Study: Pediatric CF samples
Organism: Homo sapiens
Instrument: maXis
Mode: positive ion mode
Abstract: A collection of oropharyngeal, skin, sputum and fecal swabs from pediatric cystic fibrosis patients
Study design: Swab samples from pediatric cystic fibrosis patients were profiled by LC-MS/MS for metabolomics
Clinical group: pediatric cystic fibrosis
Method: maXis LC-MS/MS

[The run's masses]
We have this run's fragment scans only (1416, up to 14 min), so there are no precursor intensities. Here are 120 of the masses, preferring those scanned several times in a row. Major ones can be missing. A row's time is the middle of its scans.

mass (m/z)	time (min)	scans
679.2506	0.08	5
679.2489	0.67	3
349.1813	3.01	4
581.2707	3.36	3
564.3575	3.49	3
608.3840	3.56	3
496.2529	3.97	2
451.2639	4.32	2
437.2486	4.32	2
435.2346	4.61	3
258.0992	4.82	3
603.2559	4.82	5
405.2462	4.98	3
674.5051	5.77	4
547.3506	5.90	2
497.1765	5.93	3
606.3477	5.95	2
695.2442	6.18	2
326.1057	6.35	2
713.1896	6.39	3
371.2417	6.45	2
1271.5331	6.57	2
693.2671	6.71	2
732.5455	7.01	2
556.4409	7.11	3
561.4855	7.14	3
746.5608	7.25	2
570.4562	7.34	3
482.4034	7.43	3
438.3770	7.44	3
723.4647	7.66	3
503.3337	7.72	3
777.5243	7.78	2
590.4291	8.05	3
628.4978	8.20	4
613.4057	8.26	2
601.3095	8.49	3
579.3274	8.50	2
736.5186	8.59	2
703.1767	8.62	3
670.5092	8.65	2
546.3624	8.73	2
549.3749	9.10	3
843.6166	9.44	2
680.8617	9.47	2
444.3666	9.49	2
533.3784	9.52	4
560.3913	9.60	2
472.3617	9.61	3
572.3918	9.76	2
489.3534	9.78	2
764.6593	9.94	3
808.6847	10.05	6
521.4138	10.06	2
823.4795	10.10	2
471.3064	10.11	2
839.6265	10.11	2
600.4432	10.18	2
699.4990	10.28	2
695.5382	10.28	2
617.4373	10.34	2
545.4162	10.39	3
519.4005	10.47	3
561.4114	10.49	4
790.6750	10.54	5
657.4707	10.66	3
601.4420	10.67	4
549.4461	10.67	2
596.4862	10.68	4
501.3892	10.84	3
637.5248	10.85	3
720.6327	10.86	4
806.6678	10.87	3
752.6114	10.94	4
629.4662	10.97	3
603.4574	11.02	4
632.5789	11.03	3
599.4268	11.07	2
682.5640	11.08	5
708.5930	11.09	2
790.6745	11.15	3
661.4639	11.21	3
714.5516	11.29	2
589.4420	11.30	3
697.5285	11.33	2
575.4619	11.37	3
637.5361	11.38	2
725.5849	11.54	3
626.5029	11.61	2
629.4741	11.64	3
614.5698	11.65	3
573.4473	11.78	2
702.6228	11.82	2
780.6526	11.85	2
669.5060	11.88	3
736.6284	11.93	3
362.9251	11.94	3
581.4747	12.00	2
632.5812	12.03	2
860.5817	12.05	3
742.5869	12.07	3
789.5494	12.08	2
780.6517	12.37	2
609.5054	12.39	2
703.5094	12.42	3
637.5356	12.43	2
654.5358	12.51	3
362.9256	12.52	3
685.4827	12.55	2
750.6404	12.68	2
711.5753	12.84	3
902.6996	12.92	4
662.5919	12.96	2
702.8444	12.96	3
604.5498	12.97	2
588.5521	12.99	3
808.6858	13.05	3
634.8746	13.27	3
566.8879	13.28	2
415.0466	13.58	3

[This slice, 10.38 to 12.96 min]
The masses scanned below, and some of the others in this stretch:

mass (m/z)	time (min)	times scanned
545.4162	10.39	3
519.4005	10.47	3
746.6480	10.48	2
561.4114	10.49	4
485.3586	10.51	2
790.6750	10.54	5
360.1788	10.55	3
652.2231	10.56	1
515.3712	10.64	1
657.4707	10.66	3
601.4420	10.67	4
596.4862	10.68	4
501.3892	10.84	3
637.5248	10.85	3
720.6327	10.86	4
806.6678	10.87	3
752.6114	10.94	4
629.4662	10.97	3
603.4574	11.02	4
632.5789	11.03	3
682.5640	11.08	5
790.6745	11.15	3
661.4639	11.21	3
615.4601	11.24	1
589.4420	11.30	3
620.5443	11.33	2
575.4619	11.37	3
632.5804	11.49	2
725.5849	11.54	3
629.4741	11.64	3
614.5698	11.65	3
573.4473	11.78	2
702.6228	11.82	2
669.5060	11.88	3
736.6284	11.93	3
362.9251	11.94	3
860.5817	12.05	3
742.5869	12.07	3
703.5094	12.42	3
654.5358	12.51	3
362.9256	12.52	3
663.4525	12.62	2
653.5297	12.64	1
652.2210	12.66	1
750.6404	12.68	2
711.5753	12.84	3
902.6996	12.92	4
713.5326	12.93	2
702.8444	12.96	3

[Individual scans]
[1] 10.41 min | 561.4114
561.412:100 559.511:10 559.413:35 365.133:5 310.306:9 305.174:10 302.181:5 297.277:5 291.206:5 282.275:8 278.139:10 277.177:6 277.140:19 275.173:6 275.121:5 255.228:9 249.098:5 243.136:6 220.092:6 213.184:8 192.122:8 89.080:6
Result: Tentative composition C32H58NaO6+. This scan alone may not settle the call.

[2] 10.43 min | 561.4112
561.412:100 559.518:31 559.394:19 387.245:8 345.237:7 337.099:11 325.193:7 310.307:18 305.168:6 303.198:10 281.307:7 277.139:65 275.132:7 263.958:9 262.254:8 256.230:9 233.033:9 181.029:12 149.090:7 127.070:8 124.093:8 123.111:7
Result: Tentative composition C32H58NaO6+. This scan alone may not settle the call.

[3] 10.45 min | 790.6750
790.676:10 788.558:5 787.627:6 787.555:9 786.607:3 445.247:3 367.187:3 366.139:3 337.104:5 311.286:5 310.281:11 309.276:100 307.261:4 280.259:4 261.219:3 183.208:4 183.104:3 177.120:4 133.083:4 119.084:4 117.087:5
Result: Tentative composition C45H92NO9+. This scan alone may not settle the call.

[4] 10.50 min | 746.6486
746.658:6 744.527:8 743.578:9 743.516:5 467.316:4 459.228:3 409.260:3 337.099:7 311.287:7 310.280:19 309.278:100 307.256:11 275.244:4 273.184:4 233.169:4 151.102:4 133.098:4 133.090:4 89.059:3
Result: Tentative composition C43H88NO8+. Another ion of the same compound would help confirm this. (p = 0.61).
Peak assignments:
  m/z 309.278 C20H37O2+

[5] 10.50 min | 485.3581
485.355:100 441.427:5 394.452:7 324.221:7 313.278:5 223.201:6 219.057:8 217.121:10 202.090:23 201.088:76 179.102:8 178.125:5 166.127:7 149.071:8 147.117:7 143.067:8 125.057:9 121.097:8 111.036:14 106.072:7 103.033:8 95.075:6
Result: Fragments with one fitting formula: 147.117 C11H15+, 121.097 C4H13N2O2+.

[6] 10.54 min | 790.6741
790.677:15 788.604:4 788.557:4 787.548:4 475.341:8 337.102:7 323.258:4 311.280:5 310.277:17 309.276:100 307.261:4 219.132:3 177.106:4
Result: Tentative composition C45H92NO9+. This scan alone may not settle the call.

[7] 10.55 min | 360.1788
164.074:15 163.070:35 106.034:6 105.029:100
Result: Tentative composition C20H26NO5+. Another ion of the same compound would help confirm this. Much of the strong signal is not assigned to this ion.

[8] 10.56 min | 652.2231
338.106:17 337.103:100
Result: Candidate ion formulas, none certain: C25H43NNaO15S+, score 0.12.

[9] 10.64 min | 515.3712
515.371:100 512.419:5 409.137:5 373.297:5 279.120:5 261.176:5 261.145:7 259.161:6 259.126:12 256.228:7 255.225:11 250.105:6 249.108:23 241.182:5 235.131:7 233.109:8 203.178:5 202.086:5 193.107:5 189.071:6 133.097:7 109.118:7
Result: Tentative composition C30H52NaO5+. This scan alone may not settle the call.

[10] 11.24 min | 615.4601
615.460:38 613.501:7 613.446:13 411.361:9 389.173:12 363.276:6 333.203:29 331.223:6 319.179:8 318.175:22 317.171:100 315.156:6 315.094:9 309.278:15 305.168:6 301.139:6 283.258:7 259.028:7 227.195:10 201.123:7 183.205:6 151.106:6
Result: Tentative composition C36H64NaO6+. This scan alone may not settle the call. (p = 0.59).
Peak assignments:
  m/z 615.460 C36H64NaO6+ precursor
  m/z 411.361 C29H47O+
  m/z 331.223 C19H32NaO3+
  m/z 317.171 C17H26NaO4+
  m/z 315.156 C17H24NaO4+
  m/z 309.278 C20H37O2+
  m/z 301.139 C16H22NaO4+

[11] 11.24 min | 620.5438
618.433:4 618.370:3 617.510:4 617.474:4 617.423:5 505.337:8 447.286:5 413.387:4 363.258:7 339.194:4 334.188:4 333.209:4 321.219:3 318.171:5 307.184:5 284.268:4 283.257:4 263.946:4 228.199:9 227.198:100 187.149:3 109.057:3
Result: Tentative composition C35H74NO7+. This scan alone may not settle the call. Much of the strong signal is not assigned to this ion.

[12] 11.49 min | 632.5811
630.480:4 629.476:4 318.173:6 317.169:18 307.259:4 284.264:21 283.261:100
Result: C37H78NO6+; most likely C37H74O6 as [M+NH4]+. No structure assigned. (p = 0.97). Likely class: Fatty Acyls.
Peak assignments:
  m/z 283.261 C18H35O2+
Ranked candidates for C37H74O6 [M+NH4]+:
  0.50 CCCCCCCCCCCCCCCC(=O)OCCOCCOCCOCCOCCCCCCCCCCCCC
  0.50 none of these

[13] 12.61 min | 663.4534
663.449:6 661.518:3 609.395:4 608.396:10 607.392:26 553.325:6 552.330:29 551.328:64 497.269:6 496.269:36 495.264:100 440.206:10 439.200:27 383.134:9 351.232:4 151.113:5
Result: Putatively Tris(2,4-di-tert-butylphenyl)phosphate (C42H63O4P, [M+H]+): CC(C)(C)c1ccc(OP(=O)(Oc2ccc(C(C)(C)C)cc2C(C)(C)C)Oc2ccc(C(C)(C)C)cc2C(C)(C)C)c(C(C)(C)C)c1. Compound class: Organic acids and derivatives > Organic phosphoric acids and derivatives.
Peak assignments:
  m/z 663.449 C42H64O4P+ precursor
  m/z 607.392 C38H56O4P+ loss of C4H8
  m/z 551.328 C34H48O4P+
  m/z 495.264 C30H40O4P+
  m/z 439.200 C26H32O4P+

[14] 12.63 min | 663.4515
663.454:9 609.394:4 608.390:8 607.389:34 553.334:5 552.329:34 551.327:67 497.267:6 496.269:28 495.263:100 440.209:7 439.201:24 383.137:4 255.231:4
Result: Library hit: Tris(2,4-di-tert-butylphenyl)phosphate; C42H63O4P; [M+H]+; CC(C)(C)c1ccc(OP(=O)(Oc2ccc(C(C)(C)C)cc2C(C)(C)C)Oc2ccc(C(C)(C)C)cc2C(C)(C)C)c(C(C)(C)C)c1. Compound class: Organic acids and derivatives > Organic phosphoric acids and derivatives.
Peak assignments:
  m/z 663.454 C42H64O4P+ precursor
  m/z 607.389 C38H56O4P+ loss of C4H8
  m/z 551.327 C34H48O4P+
  m/z 495.263 C30H40O4P+
  m/z 439.201 C26H32O4P+

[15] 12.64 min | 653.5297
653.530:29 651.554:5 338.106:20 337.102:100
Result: Candidate ion formulas, none certain: C37H74NaO7+, score 0.20.

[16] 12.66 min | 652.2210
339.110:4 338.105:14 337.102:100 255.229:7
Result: Best formula C34H31FN7O4P as [M+H]+; not identified further.

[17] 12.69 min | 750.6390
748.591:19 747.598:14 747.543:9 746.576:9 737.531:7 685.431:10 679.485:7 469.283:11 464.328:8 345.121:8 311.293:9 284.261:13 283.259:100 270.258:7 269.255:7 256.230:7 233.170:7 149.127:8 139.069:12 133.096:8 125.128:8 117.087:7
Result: Fragments with one fitting formula: 149.127 C6H17N2O2+, 133.096 C5H13N2O2+.

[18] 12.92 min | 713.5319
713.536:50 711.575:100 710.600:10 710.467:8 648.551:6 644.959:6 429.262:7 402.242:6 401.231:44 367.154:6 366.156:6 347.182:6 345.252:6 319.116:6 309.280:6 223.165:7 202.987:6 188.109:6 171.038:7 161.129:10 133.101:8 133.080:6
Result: Fragments with one fitting formula: 133.101 C10H13+.

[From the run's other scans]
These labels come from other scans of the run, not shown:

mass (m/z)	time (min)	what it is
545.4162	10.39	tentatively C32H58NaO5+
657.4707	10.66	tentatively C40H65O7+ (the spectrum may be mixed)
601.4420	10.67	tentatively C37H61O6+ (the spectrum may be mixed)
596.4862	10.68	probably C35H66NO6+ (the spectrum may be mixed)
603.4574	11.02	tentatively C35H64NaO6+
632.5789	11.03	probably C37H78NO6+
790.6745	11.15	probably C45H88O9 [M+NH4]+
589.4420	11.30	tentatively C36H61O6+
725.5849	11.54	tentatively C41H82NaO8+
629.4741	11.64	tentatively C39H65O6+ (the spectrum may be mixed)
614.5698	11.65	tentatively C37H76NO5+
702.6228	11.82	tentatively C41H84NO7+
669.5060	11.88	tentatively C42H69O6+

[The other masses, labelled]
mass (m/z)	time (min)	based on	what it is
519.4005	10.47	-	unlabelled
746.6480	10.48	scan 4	tentatively C43H88NO8+
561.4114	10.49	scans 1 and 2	tentatively C32H58NaO6+
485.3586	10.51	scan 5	unlabelled
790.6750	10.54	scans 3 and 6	tentatively C45H92NO9+
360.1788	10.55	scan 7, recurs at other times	tentatively C20H26NO5+ (the spectrum may be mixed) (perhaps background, or a peak's tail)
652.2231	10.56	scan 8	unlabelled
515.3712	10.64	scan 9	tentatively C30H52NaO5+
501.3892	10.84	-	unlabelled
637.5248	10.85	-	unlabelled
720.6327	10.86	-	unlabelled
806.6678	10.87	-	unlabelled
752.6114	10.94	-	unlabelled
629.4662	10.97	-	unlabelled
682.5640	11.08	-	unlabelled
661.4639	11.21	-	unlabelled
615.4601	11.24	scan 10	tentatively C36H64NaO6+
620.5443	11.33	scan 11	tentatively C35H74NO7+ (the spectrum may be mixed)
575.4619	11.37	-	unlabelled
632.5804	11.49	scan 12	probably C37H74O6 [M+NH4]+
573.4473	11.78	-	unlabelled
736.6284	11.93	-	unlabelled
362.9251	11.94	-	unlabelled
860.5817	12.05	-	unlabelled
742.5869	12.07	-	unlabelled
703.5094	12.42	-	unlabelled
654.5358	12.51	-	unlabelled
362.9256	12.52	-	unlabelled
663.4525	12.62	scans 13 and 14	putatively Tris(2,4-di-tert-butylphenyl)phosphate, C42H63O4P [M+H]+, usually a lab contaminant
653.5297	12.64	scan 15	unlabelled
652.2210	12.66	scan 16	probably C34H31FN7O4P [M+H]+
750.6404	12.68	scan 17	unlabelled
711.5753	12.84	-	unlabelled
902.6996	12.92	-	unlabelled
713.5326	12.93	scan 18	unlabelled
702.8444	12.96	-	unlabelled